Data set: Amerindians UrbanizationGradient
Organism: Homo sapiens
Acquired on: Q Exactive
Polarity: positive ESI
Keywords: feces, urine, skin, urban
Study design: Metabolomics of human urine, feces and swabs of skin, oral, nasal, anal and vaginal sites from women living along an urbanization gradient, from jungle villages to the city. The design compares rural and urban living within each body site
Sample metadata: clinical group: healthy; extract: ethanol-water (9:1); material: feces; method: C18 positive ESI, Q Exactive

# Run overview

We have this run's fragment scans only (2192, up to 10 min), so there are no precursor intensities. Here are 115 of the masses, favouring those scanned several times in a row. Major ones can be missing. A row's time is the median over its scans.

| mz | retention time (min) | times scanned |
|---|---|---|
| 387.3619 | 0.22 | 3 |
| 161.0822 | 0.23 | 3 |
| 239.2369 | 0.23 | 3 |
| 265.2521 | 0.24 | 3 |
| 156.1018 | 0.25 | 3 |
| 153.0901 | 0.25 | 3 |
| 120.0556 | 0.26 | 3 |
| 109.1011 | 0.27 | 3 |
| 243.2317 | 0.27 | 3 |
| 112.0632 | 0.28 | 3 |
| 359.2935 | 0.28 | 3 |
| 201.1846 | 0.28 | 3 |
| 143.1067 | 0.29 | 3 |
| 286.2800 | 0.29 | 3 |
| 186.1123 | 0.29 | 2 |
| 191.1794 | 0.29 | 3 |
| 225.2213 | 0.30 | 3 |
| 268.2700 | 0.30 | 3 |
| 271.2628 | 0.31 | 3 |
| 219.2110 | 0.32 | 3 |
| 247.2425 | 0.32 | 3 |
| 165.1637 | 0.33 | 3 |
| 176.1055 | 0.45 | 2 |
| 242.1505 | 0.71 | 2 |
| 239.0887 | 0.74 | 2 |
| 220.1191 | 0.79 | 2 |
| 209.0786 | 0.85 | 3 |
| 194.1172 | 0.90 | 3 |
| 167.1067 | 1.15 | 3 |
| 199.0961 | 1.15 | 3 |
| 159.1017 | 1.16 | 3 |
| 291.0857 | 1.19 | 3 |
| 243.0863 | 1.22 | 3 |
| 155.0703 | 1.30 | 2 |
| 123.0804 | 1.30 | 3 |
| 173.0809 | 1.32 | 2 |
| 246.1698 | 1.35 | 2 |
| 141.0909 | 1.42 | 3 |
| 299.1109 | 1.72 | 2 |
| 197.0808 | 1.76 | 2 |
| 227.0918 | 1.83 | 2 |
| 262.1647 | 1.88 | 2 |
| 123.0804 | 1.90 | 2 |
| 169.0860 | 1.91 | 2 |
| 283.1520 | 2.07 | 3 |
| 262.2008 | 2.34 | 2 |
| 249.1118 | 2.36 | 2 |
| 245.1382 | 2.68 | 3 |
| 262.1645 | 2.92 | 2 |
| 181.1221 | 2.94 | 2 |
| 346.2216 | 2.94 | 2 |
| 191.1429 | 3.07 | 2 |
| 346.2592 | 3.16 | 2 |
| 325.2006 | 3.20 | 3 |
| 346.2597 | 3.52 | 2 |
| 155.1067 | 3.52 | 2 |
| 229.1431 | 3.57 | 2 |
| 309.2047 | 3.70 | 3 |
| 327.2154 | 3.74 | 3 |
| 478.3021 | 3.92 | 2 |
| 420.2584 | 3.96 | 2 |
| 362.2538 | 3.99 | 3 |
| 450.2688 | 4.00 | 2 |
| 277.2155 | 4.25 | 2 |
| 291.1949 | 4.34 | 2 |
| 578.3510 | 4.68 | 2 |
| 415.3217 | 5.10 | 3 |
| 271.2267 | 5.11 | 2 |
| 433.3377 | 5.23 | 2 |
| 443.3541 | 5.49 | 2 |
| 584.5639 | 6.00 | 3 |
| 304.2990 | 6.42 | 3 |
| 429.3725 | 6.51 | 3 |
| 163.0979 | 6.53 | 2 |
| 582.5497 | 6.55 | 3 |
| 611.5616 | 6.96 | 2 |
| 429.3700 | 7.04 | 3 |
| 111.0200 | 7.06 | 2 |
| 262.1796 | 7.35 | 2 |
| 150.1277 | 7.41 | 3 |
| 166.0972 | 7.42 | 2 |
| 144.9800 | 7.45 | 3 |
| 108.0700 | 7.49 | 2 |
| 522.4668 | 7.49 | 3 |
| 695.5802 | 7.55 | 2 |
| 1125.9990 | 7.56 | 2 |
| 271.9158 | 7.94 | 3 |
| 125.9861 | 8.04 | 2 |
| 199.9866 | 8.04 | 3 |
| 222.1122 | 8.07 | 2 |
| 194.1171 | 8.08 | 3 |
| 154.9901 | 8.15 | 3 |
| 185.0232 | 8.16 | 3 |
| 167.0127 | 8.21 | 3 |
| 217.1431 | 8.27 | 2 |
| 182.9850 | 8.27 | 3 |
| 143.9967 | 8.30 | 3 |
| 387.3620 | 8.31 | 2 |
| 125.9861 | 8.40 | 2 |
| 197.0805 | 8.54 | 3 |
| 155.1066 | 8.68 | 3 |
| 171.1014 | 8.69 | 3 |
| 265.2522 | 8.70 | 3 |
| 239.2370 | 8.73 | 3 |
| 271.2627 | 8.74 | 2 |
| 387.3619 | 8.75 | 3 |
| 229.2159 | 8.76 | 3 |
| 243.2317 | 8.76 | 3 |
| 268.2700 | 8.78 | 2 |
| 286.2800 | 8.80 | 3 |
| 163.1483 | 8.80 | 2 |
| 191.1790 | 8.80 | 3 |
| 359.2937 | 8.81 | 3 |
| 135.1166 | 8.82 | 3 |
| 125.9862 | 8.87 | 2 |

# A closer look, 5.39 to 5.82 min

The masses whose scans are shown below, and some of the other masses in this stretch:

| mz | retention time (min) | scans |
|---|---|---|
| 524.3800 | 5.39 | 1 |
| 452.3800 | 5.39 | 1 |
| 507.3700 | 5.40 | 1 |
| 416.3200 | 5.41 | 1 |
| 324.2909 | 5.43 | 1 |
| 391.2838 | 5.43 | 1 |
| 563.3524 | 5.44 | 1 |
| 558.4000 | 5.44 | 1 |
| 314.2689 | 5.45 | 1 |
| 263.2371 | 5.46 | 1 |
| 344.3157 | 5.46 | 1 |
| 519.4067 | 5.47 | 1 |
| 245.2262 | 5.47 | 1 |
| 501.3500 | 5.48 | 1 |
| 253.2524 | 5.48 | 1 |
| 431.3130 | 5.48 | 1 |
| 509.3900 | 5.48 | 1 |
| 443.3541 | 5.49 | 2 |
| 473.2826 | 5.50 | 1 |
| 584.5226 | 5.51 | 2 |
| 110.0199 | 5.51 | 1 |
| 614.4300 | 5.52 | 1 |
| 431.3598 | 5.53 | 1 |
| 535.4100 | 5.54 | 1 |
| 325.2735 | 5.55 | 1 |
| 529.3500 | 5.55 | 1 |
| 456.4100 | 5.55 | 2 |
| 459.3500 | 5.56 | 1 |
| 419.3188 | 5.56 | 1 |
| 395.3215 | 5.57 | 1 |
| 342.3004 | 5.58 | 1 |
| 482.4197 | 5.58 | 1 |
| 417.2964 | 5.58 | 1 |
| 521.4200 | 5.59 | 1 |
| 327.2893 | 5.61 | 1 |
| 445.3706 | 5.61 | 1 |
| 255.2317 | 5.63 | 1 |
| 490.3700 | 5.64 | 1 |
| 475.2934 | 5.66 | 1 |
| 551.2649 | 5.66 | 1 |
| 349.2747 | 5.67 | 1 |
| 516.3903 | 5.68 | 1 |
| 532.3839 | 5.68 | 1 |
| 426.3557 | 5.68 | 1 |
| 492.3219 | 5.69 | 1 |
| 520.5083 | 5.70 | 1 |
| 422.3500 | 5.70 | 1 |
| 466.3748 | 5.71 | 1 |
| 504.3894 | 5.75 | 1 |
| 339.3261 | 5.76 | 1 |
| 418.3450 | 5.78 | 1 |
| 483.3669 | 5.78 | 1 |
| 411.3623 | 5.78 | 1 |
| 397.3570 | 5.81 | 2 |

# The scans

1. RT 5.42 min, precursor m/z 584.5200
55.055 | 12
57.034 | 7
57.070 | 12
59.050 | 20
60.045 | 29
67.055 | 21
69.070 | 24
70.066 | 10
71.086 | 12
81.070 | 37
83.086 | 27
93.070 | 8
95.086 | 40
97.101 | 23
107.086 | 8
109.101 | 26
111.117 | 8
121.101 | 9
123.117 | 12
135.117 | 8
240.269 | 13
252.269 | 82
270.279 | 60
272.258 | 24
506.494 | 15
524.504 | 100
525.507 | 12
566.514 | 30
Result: Likely formula C35H69NO5 ([M+H]+, ion C35H70NO5+). Estimated probability 0.98.
Annotated peaks: 566.514: C35H68NO4+ (H2O lost) | 524.504: C33H66NO3+ (C2H4O2 lost) | 506.494: C33H64NO2+ (C2H6O3 lost) | 272.258: C16H34NO2+ | 270.279: C17H36NO+ | 252.269: C17H34N+ | 240.269: C16H34N+ | 123.117: C9H15+ | 111.117: C8H15+ | 109.101: C8H13+ | 107.086: C8H11+ | 97.101: C7H13+ | 95.086: C7H11+ | 93.070: C7H9+ | 83.086: C6H11+ | 81.070: C6H9+ | 71.086: C5H11+ | 70.066: C4H8N+ | 69.070: C5H9+ | 67.055: C5H7+ | 60.045: C2H6NO+ | 59.050: C3H7O+ | 57.070: C4H9+ | 57.034: C3H5O+ | 55.055: C4H7+

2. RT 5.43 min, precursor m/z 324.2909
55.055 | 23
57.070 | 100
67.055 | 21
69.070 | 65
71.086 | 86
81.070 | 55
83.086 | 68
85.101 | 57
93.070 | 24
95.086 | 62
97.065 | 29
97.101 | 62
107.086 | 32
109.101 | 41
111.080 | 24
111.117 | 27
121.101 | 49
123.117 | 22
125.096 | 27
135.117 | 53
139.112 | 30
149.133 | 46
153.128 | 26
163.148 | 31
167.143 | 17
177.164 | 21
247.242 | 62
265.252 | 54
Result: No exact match. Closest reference: FA 18:1 amide ([M+H]+ 282.2791), shifted by +42.0106 (+C2H2O). (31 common, 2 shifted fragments) Ion C20H38NO2+, neutral C20H37NO2. Suggests an acetyl group added. Treat the relationship as a lead only.
Annotated peaks: 265.252: C18H33O+ (C2H5NO lost) | 247.242: C18H31+ (C2H7NO2 lost) | 177.164: C13H21+ | 167.143: C11H19O+ | 163.148: C12H19+ | 153.128: C10H17O+ | 149.133: C11H17+ | 139.112: C9H15O+ | 123.117: C9H15+ | 111.117: C8H15+ | 111.080: C7H11O+ | 109.101: C8H13+ | 107.086: C8H11+ | 97.101: C7H13+ | 97.065: C6H9O+ | 95.086: C7H11+ | 93.070: C7H9+ | 85.101: C6H13+ | 83.086: C6H11+ | 81.070: C6H9+ | 71.086: C5H11+ | 69.070: C5H9+ | 67.055: C5H7+ | 57.070: C4H9+ | 55.055: C4H7+

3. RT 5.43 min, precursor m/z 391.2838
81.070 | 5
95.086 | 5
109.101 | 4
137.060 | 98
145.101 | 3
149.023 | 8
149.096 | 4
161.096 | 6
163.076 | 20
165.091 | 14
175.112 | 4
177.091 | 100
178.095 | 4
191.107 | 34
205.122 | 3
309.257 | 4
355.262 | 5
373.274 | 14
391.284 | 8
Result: Ion formula C24H39O4+; adduct and structure open. Estimated probability 0.99.
Annotated peaks: 391.284: C24H39O4+ (precursor) | 373.274: C24H37O3+ (H2O lost) | 355.262: C24H35O2+ (2 H2O lost) | 309.257: C23H33+ | 191.107: C12H15O2+ | 177.091: C11H13O2+ | 165.091: C10H13O2+ | 163.076: C10H11O2+ | 161.096: C11H13O+ | 149.023: C8H5O3+ | 137.060: C8H9O2+ | 95.086: C7H11+ | 81.070: C6H9+

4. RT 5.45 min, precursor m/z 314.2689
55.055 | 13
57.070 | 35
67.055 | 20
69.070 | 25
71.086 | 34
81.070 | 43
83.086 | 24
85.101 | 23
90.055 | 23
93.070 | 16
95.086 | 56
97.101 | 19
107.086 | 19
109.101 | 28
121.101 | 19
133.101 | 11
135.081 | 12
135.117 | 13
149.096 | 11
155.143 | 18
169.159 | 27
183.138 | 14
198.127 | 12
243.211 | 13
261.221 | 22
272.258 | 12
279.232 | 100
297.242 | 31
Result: Ion formula C18H36NO3+; adduct and structure open. Estimated probability 1.00.
Annotated peaks: 297.242: C18H33O3+ (NH3 lost) | 279.232: C18H31O2+ (H2O + NH3 lost) | 272.258: C16H34NO2+ (C2H2O lost) | 261.221: C18H29O+ (2 H2O + NH3 lost) | 243.211: C18H27+ | 183.138: C11H19O2+ | 169.159: C11H21O+ | 155.143: C10H19O+ | 149.096: C10H13O+ | 135.081: C9H11O+ | 109.101: C8H13+ | 107.086: C8H11+ | 97.101: C7H13+ | 95.086: C7H11+ | 93.070: C7H9+ | 85.101: C6H13+ | 83.086: C6H11+ | 81.070: C6H9+ | 71.086: C5H11+ | 69.070: C5H9+ | 67.055: C5H7+ | 57.070: C4H9+ | 55.055: C4H7+

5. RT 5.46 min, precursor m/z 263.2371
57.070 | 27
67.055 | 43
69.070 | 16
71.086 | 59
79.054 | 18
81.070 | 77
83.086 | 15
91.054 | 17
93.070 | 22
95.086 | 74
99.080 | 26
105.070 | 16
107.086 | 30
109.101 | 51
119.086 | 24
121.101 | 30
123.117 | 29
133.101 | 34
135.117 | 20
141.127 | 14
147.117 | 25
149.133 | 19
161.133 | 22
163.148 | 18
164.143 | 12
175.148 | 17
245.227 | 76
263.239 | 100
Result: Ion formula C18H31O+; adduct and structure open. Estimated probability 1.00.
Annotated peaks: 263.239: C18H31O+ (precursor) | 245.227: C18H29+ (H2O lost) | 175.148: C13H19+ (C5H12O lost) | 163.148: C12H19+ | 161.133: C12H17+ | 149.133: C11H17+ | 147.117: C11H15+ | 141.127: C9H17O+ | 123.117: C9H15+ | 119.086: C9H11+ | 109.101: C8H13+ | 107.086: C8H11+ | 105.070: C8H9+ | 99.080: C6H11O+ | 95.086: C7H11+ | 93.070: C7H9+ | 91.054: C7H7+ | 83.086: C6H11+ | 81.070: C6H9+ | 79.054: C6H7+ | 71.086: C5H11+ | 69.070: C5H9+ | 67.055: C5H7+ | 57.070: C4H9+

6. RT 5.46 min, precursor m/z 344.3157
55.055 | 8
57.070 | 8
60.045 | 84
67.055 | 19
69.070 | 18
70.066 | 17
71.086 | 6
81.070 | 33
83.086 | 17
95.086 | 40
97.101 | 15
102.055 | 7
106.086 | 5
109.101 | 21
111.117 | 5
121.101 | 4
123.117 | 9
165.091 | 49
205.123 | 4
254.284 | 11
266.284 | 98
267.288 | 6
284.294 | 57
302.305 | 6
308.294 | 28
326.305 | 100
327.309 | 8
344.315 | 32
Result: [M+H]+ of Cer 20:0;O2, C20H41NO3. Estimated probability 0.90.
Annotated peaks: 344.315: C20H42NO3+ (precursor) | 326.305: C20H40NO2+ (H2O lost) | 308.294: C20H38NO+ (2 H2O lost) | 302.305: C18H40NO2+ (C2H2O lost) | 284.294: C18H38NO+ (C2H4O2 lost) | 266.284: C18H36N+ (C2H6O3 lost) | 254.284: C17H36N+ (C3H6O3 lost) | 123.117: C9H15+ | 111.117: C8H15+ | 109.101: C8H13+ | 106.086: C4H12NO2+ | 102.055: C4H8NO2+ | 97.101: C7H13+ | 95.086: C7H11+ | 83.086: C6H11+ | 81.070: C6H9+ | 71.086: C5H11+ | 70.066: C4H8N+ | 69.070: C5H9+ | 67.055: C5H7+ | 60.045: C2H6NO+ | 57.070: C4H9+ | 55.055: C4H7+

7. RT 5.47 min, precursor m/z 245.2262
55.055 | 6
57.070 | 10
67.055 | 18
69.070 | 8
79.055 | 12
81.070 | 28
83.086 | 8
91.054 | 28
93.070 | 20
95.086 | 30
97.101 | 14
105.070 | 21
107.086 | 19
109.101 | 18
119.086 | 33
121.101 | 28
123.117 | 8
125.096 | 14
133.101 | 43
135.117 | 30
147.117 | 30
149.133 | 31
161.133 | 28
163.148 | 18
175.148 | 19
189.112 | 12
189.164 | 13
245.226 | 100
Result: Ion formula C18H29+; adduct and structure open. Estimated probability 1.00.
Annotated peaks: 245.226: C18H29+ (precursor) | 189.164: C14H21+ (C4H8 lost) | 175.148: C13H19+ (C5H10 lost) | 163.148: C12H19+ (C6H10 lost) | 161.133: C12H17+ (C6H12 lost) | 149.133: C11H17+ (C7H12 lost) | 147.117: C11H15+ (C7H14 lost) | 123.117: C9H15+ | 119.086: C9H11+ | 109.101: C8H13+ | 107.086: C8H11+ | 105.070: C8H9+ | 97.101: C7H13+ | 95.086: C7H11+ | 93.070: C7H9+ | 91.054: C7H7+ | 83.086: C6H11+ | 81.070: C6H9+ | 79.055: C6H7+ | 69.070: C5H9+ | 67.055: C5H7+ | 57.070: C4H9+ | 55.055: C4H7+

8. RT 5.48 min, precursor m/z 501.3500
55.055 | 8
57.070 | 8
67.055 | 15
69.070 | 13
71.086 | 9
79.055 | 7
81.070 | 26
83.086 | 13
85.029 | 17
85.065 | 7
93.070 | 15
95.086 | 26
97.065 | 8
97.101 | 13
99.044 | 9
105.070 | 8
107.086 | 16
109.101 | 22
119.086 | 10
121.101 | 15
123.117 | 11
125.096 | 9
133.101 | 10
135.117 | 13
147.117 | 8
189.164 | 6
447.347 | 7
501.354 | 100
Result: Fragments with one fitting formula: 147.117 C11H15+, 123.117 C9H15+, 119.086 C9H11+, 109.101 C8H13+, 107.086 C8H11+, 105.070 C8H9+, 97.101 C7H13+, 95.086 C7H11+, 93.070 C7H9+, 85.029 C4H5O2+, 83.086 C6H11+, 81.070 C6H9+, 79.055 C6H7+, 71.086 C5H11+, 69.070 C5H9+, 67.055 C5H7+, 57.070 C4H9+, 55.055 C4H7+.

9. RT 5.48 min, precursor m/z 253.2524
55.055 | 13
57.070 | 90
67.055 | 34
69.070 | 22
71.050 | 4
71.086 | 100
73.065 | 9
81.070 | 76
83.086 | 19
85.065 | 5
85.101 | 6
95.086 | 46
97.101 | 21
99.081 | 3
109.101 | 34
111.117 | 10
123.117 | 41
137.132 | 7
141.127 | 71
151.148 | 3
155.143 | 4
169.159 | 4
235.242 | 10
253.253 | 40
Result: Ion formula C17H33O+; adduct and structure open. Estimated probability 1.00. Class: Fatty Acyls.
Annotated peaks: 253.253: C17H33O+ (precursor) | 235.242: C17H31+ (H2O lost) | 169.159: C11H21O+ (C6H12 lost) | 141.127: C9H17O+ | 137.132: C10H17+ | 123.117: C9H15+ | 111.117: C8H15+ | 109.101: C8H13+ | 97.101: C7H13+ | 95.086: C7H11+ | 85.101: C6H13+ | 85.065: C5H9O+ | 83.086: C6H11+ | 81.070: C6H9+ | 73.065: C4H9O+ | 71.086: C5H11+ | 71.050: C4H7O+ | 69.070: C5H9+ | 67.055: C5H7+ | 57.070: C4H9+ | 55.055: C4H7+

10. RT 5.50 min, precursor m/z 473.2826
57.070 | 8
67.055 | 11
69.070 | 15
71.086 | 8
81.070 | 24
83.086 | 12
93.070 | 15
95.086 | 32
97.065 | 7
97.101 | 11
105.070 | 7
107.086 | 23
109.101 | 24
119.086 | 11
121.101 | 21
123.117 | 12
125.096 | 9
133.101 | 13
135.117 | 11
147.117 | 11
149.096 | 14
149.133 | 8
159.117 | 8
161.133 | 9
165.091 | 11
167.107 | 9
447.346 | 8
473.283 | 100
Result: Ion formula probably C28H42O4P+. This scan alone may not settle the call. Estimated probability 0.63.
Annotated peaks: 473.283: C28H42O4P+ (precursor) | 161.133: C12H17+ | 159.117: C12H15+ | 149.133: C11H17+ | 149.096: C10H13O+ | 147.117: C11H15+ | 123.117: C9H15+ | 119.086: C9H11+ | 109.101: C8H13+ | 107.086: C8H11+ | 105.070: C8H9+ | 97.101: C7H13+ | 97.065: C6H9O+ | 95.086: C7H11+ | 93.070: C7H9+ | 83.086: C6H11+ | 81.070: C6H9+ | 71.086: C5H11+ | 69.070: C5H9+ | 67.055: C5H7+ | 57.070: C4H9+
Ranked candidates for C28H41O4P [M+H]+: CC(C)(C)c1cc2c(c(C(C)(C)C)c1)OP(=O)(O)Oc1c-2cc(C(C)(C)C)cc1C(C)(C)C (0.27) | none of these (0.73)

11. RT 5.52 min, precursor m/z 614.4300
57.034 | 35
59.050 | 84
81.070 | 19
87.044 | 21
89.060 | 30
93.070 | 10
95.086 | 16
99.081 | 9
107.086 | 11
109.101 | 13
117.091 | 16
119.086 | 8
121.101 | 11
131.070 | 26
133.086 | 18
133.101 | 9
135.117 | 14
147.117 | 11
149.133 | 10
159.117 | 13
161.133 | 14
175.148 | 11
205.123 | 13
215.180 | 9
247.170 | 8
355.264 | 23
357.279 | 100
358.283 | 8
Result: Fragments with one fitting formula: 161.133 C12H17+, 159.117 C12H15+, 149.133 C11H17+, 147.117 C11H15+, 119.086 C9H11+, 109.101 C8H13+, 107.086 C8H11+, 95.086 C7H11+, 93.070 C7H9+, 89.060 C4H9O2+, 87.044 C4H7O2+, 81.070 C6H9+, 59.050 C3H7O+, 57.034 C3H5O+. Possible markers: 89.060 (polyethylene glycol unit).

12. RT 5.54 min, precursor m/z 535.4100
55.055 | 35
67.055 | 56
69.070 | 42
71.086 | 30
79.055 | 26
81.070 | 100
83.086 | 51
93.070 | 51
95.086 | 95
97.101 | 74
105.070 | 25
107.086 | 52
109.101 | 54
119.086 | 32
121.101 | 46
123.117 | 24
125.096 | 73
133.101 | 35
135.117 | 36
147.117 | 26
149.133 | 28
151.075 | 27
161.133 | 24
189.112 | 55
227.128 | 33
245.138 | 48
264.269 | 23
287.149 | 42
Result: Tentative formulas, best first: C31H55N2O5+ 0.53. Assuming C31H55N2O5+: peaks explained: 264.269 C18H34N+, 245.138 C12H21O5+, 227.128 C12H19O4+, 189.112 C9H17O4+, 161.133 C12H17+, 151.075 C9H11O2+, 149.133 C11H17+, 147.117 C11H15+, 123.117 C9H15+, 119.086 C9H11+, 109.101 C8H13+, 107.086 C8H11+, 105.070 C8H9+, 97.101 C7H13+, 95.086 C7H11+, 93.070 C7H9+, 83.086 C6H11+, 81.070 C6H9+, 79.055 C6H7+, 71.086 C5H11+, 69.070 C5H9+, 67.055 C5H7+, 55.055 C4H7+.

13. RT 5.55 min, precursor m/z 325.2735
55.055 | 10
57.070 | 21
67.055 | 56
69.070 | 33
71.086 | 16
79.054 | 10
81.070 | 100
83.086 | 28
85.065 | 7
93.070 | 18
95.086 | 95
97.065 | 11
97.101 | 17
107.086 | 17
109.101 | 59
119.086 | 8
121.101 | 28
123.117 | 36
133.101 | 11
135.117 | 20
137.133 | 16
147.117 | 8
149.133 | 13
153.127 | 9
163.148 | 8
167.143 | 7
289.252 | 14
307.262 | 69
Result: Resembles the [M+H-H2O]+ spectrum of 8-hydroxy-8-(3-octyloxiran-2-yl)octanoic acid (CCCCCCCCC1OC1C(O)CCCCCCC(=O)O, m/z 297.2424); the precursor differs by +C2H4. 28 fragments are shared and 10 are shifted. Ion formula C20H37O3+. Suggests C2H4 more (chain two carbons longer, or two methyls).
Annotated peaks: 307.262: C20H35O2+ (H2O lost) | 289.252: C20H33O+ (2 H2O lost) | 163.148: C12H19+ | 153.127: C10H17O+ | 149.133: C11H17+ | 147.117: C11H15+ | 137.133: C10H17+ | 123.117: C9H15+ | 119.086: C9H11+ | 109.101: C8H13+ | 107.086: C8H11+ | 97.101: C7H13+ | 97.065: C6H9O+ | 95.086: C7H11+ | 93.070: C7H9+ | 85.065: C5H9O+ | 83.086: C6H11+ | 81.070: C6H9+ | 79.054: C6H7+ | 71.086: C5H11+ | 69.070: C5H9+ | 67.055: C5H7+ | 57.070: C4H9+ | 55.055: C4H7+

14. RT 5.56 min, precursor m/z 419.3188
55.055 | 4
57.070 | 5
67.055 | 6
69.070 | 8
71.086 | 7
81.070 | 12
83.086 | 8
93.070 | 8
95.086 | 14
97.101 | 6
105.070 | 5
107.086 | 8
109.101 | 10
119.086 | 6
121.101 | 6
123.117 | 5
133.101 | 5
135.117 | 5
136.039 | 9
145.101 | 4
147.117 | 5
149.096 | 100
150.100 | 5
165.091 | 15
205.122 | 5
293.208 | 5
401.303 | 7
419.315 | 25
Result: Fragments with one fitting formula: 119.086 C9H11+, 109.101 C8H13+, 107.086 C8H11+, 97.101 C7H13+, 95.086 C7H11+, 93.070 C7H9+, 83.086 C6H11+, 81.070 C6H9+, 71.086 C5H11+, 69.070 C5H9+, 67.055 C5H7+. Tentative formulas, best first: C23H47O4S+ 0.17.

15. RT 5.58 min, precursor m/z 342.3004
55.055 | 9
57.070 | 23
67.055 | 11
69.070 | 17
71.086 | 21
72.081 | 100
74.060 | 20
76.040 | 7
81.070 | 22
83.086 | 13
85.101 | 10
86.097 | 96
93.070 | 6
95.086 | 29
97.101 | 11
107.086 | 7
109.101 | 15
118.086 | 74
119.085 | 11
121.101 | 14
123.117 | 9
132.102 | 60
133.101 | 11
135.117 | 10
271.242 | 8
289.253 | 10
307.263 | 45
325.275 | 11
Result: Ion formula C20H40NO3+; adduct and structure open. Estimated probability 1.00. Class: Carboxylic acids and derivatives.
Annotated peaks: 325.275: C20H37O3+ (NH3 lost) | 307.263: C20H35O2+ (H2O + NH3 lost) | 289.253: C20H33O+ (2 H2O + NH3 lost) | 271.242: C20H31+ | 132.102: C6H14NO2+ | 123.117: C9H15+ | 119.085: C9H11+ | 118.086: C5H12NO2+ | 109.101: C8H13+ | 107.086: C8H11+ | 97.101: C7H13+ | 95.086: C7H11+ | 93.070: C7H9+ | 86.097: C5H12N+ | 85.101: C6H13+ | 83.086: C6H11+ | 81.070: C6H9+ | 76.040: C2H6NO2+ | 74.060: C3H8NO+ | 72.081: C4H10N+ | 71.086: C5H11+ | 69.070: C5H9+ | 67.055: C5H7+ | 57.070: C4H9+ | 55.055: C4H7+

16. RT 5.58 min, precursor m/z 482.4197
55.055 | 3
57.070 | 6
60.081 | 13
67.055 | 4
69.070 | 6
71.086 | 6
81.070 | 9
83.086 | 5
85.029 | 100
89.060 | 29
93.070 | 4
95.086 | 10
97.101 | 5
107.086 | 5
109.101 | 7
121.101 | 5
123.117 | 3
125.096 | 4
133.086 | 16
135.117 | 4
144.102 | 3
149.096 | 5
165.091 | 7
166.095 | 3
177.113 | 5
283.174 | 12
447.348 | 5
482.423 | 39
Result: Ion formula probably C29H56NO4+. Estimated probability 0.65.
Annotated peaks: 482.423: C29H56NO4+ (precursor) | 165.091: C10H13O2+ | 149.096: C10H13O+ | 109.101: C8H13+ | 107.086: C8H11+ | 97.101: C7H13+ | 95.086: C7H11+ | 93.070: C7H9+ | 85.029: C4H5O2+ | 83.086: C6H11+ | 81.070: C6H9+ | 71.086: C5H11+ | 69.070: C5H9+ | 67.055: C5H7+ | 60.081: C3H10N+ | 57.070: C4H9+

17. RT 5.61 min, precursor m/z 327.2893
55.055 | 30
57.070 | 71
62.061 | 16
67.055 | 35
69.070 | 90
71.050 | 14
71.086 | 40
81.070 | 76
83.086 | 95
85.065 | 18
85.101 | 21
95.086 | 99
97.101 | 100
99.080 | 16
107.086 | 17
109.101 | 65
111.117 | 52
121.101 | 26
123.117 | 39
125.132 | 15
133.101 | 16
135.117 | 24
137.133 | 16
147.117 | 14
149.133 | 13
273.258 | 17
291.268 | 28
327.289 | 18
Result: Ion formula C20H39O3+; adduct and structure open. Estimated probability 0.97.
Annotated peaks: 327.289: C20H39O3+ (precursor) | 291.268: C20H35O+ (2 H2O lost) | 273.258: C20H33+ (3 H2O lost) | 149.133: C11H17+ | 147.117: C11H15+ | 137.133: C10H17+ | 125.132: C9H17+ | 123.117: C9H15+ | 111.117: C8H15+ | 109.101: C8H13+ | 107.086: C8H11+ | 99.080: C6H11O+ | 97.101: C7H13+ | 95.086: C7H11+ | 85.101: C6H13+ | 85.065: C5H9O+ | 83.086: C6H11+ | 81.070: C6H9+ | 71.086: C5H11+ | 71.050: C4H7O+ | 69.070: C5H9+ | 67.055: C5H7+ | 57.070: C4H9+ | 55.055: C4H7+

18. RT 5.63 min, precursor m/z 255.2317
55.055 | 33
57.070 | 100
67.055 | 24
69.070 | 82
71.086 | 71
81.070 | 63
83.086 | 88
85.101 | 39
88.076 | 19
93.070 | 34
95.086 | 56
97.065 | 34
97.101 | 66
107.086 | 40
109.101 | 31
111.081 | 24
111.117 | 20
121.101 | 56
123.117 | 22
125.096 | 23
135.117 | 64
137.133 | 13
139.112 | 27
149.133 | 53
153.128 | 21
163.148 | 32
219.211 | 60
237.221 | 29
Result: Ion formula C16H31O2+; adduct and structure open. Estimated probability 1.00.
Annotated peaks: 237.221: C16H29O+ (H2O lost) | 219.211: C16H27+ (2 H2O lost) | 153.128: C10H17O+ | 139.112: C9H15O+ | 137.133: C10H17+ | 123.117: C9H15+ | 111.117: C8H15+ | 111.081: C7H11O+ | 109.101: C8H13+ | 107.086: C8H11+ | 97.101: C7H13+ | 97.065: C6H9O+ | 95.086: C7H11+ | 93.070: C7H9+ | 85.101: C6H13+ | 83.086: C6H11+ | 81.070: C6H9+ | 71.086: C5H11+ | 69.070: C5H9+ | 67.055: C5H7+ | 57.070: C4H9+ | 55.055: C4H7+

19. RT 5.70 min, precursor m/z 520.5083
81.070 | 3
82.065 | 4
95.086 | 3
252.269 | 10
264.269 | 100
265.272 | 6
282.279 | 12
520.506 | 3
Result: ceramide; Cer 18:1;O2/16:0; C34H67NO3; [M+H-H2O]+.
Annotated peaks: 520.506: C34H66NO2+ (precursor) | 282.279: C18H36NO+ | 264.269: C18H34N+ | 252.269: C17H34N+ | 82.065: C5H8N+

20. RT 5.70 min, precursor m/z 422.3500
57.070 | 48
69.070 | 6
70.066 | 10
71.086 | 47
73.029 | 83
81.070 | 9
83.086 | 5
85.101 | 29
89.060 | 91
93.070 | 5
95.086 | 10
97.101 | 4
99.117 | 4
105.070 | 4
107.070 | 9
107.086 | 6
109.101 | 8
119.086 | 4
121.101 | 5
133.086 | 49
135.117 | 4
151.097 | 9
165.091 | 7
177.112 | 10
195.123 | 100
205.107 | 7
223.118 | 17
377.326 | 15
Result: Likely formula C22H44O6 ([M+NH4]+, ion C22H48NO6+). Estimated probability 0.92. Class: Carboxylic acids and derivatives.
Annotated peaks: 377.326: C21H45O5+ (CH3NO lost) | 223.118: C9H19O6+ | 205.107: C9H17O5+ | 195.123: C8H19O5+ | 165.091: C10H13O2+ | 151.097: C6H15O4+ | 119.086: C9H11+ | 109.101: C8H13+ | 107.086: C8H11+ | 107.070: C4H11O3+ | 95.086: C7H11+ | 93.070: C7H9+ | 85.101: C6H13+ | 83.086: C6H11+ | 81.070: C6H9+ | 73.029: C3H5O2+ | 71.086: C5H11+ | 69.070: C5H9+ | 57.070: C4H9+
Ranked candidates for C22H44O6 [M+NH4]+: CCCCCCCCCCCCCOCCOCCOCCOCCOC=O (in silico) (0.20) | none of these (0.80)

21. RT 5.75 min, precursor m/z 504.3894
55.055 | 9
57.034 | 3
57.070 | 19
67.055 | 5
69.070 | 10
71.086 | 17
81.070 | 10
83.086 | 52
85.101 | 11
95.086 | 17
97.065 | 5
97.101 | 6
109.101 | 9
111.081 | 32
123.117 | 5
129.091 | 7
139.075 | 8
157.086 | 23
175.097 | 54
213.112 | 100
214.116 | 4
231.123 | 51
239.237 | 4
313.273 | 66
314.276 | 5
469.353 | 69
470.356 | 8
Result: Likely formula C27H50O7 ([M+NH4]+, ion C27H54NO7+). Estimated probability 1.00.
Annotated peaks: 469.353: C27H49O6+ (H2O + NH3 lost) | 313.273: C19H37O3+ | 239.237: C16H31O+ | 231.123: C11H19O5+ | 213.112: C11H17O4+ | 175.097: C8H15O4+ | 157.086: C8H13O3+ | 139.075: C8H11O2+ | 129.091: C7H13O2+ | 123.117: C9H15+ | 111.081: C7H11O+ | 109.101: C8H13+ | 97.101: C7H13+ | 97.065: C6H9O+ | 95.086: C7H11+ | 85.101: C6H13+ | 83.086: C6H11+ | 81.070: C6H9+ | 71.086: C5H11+ | 69.070: C5H9+ | 67.055: C5H7+ | 57.070: C4H9+ | 55.055: C4H7+

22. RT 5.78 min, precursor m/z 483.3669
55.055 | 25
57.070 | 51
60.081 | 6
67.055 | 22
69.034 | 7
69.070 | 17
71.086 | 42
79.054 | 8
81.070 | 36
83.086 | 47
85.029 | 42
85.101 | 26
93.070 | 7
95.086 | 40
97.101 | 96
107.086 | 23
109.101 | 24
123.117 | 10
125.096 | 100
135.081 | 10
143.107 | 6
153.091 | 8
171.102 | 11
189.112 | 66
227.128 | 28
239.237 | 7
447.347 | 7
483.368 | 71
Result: Ion formula C28H51O6+; adduct and structure open. Possibly formed in the source. Estimated probability 0.92.
Annotated peaks: 483.368: C28H51O6+ (precursor) | 447.347: C28H47O4+ (2 H2O lost) | 239.237: C16H31O+ | 227.128: C12H19O4+ | 189.112: C9H17O4+ | 171.102: C9H15O3+ | 153.091: C9H13O2+ | 143.107: C8H15O2+ | 135.081: C9H11O+ | 123.117: C9H15+ | 109.101: C8H13+ | 107.086: C8H11+ | 97.101: C7H13+ | 95.086: C7H11+ | 93.070: C7H9+ | 85.101: C6H13+ | 85.029: C4H5O2+ | 83.086: C6H11+ | 81.070: C6H9+ | 79.054: C6H7+ | 71.086: C5H11+ | 69.070: C5H9+ | 69.034: C4H5O+ | 67.055: C5H7+ | 57.070: C4H9+ | 55.055: C4H7+

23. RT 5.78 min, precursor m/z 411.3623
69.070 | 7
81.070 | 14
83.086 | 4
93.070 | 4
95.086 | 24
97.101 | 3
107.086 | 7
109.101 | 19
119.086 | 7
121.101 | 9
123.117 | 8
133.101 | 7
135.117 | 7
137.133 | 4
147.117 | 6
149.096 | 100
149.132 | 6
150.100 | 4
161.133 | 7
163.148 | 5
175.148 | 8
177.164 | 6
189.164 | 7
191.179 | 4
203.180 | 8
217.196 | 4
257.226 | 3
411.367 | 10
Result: Ion formula C29H47O+; adduct and structure open. Estimated probability 0.99.
Annotated peaks: 411.367: C29H47O+ (precursor) | 203.180: C15H23+ | 189.164: C14H21+ | 177.164: C13H21+ | 175.148: C13H19+ | 163.148: C12H19+ | 161.133: C12H17+ | 149.132: C11H17+ | 149.096: C10H13O+ | 147.117: C11H15+ | 137.133: C10H17+ | 123.117: C9H15+ | 119.086: C9H11+ | 109.101: C8H13+ | 107.086: C8H11+ | 95.086: C7H11+ | 83.086: C6H11+ | 81.070: C6H9+ | 69.070: C5H9+

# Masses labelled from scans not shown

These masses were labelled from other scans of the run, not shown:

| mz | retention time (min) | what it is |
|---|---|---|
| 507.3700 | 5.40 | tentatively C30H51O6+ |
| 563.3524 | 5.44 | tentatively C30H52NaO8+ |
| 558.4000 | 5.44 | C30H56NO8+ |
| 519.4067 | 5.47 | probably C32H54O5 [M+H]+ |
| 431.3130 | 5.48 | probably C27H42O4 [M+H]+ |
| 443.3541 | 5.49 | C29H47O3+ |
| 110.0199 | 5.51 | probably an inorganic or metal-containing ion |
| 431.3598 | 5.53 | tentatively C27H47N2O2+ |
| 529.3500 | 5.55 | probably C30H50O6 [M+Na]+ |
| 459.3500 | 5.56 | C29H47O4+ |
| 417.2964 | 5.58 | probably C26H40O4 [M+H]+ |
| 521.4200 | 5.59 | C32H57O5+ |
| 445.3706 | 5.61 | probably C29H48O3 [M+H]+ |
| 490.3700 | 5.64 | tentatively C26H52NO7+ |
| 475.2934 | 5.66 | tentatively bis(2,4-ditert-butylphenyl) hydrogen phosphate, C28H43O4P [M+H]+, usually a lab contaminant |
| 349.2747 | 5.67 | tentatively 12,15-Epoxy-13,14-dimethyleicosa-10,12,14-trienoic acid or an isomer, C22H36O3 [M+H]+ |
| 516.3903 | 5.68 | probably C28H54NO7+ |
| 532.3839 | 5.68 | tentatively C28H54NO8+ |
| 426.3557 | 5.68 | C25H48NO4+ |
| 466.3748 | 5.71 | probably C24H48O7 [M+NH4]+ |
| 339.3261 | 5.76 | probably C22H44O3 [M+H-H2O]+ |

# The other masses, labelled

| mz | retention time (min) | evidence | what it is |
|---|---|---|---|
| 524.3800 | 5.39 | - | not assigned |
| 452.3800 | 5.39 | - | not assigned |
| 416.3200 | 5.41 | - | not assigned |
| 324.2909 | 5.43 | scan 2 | probably C20H37NO2 [M+H]+ |
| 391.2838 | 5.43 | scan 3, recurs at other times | C24H39O4+ (perhaps background, or a peak's tail) |
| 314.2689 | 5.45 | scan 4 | C18H36NO3+ |
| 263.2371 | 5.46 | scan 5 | C18H31O+ |
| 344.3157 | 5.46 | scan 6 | Cer 20:0;O2, C20H41NO3 [M+H]+ |
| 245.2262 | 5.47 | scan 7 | C18H29+ |
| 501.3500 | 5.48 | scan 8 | not assigned |
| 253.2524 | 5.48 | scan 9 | C17H33O+ |
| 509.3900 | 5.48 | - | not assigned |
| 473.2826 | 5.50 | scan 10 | tentatively C28H42O4P+ |
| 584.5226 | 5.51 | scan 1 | probably C35H69NO5 [M+H]+ |
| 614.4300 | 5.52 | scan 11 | not assigned |
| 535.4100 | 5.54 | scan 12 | not assigned |
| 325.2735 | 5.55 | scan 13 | C20H37O3+ |
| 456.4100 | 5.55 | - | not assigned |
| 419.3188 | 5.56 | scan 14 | not assigned |
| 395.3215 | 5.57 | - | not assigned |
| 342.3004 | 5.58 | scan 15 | C20H40NO3+ |
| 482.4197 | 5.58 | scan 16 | tentatively C29H56NO4+ |
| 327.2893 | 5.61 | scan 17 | C20H39O3+ |
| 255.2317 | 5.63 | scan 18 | C16H31O2+ |
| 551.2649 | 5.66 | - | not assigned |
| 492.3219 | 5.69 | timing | probably [M+NH4]+ of the molecule that gives 475.2934 (C28H43O4P), usually a lab contaminant |
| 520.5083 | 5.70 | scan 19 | Cer 18:1;O2/16:0, C34H67NO3 [M+H-H2O]+ |
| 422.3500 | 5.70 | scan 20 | probably C22H44O6 [M+NH4]+ |
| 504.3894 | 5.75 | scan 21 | probably C27H50O7 [M+NH4]+ |
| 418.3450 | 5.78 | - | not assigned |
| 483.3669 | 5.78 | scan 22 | probably C28H51O6+ |
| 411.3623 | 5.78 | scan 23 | C29H47O+ |
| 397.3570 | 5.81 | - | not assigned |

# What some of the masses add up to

- At 5.66 min, 2 masses probably come from one molecule, tentatively bis(2,4-ditert-butylphenyl) hydrogen phosphate (C28H43O4P), usually a lab contaminant: 475.2934 [M+H]+ and 492.3219 [M+NH4]+.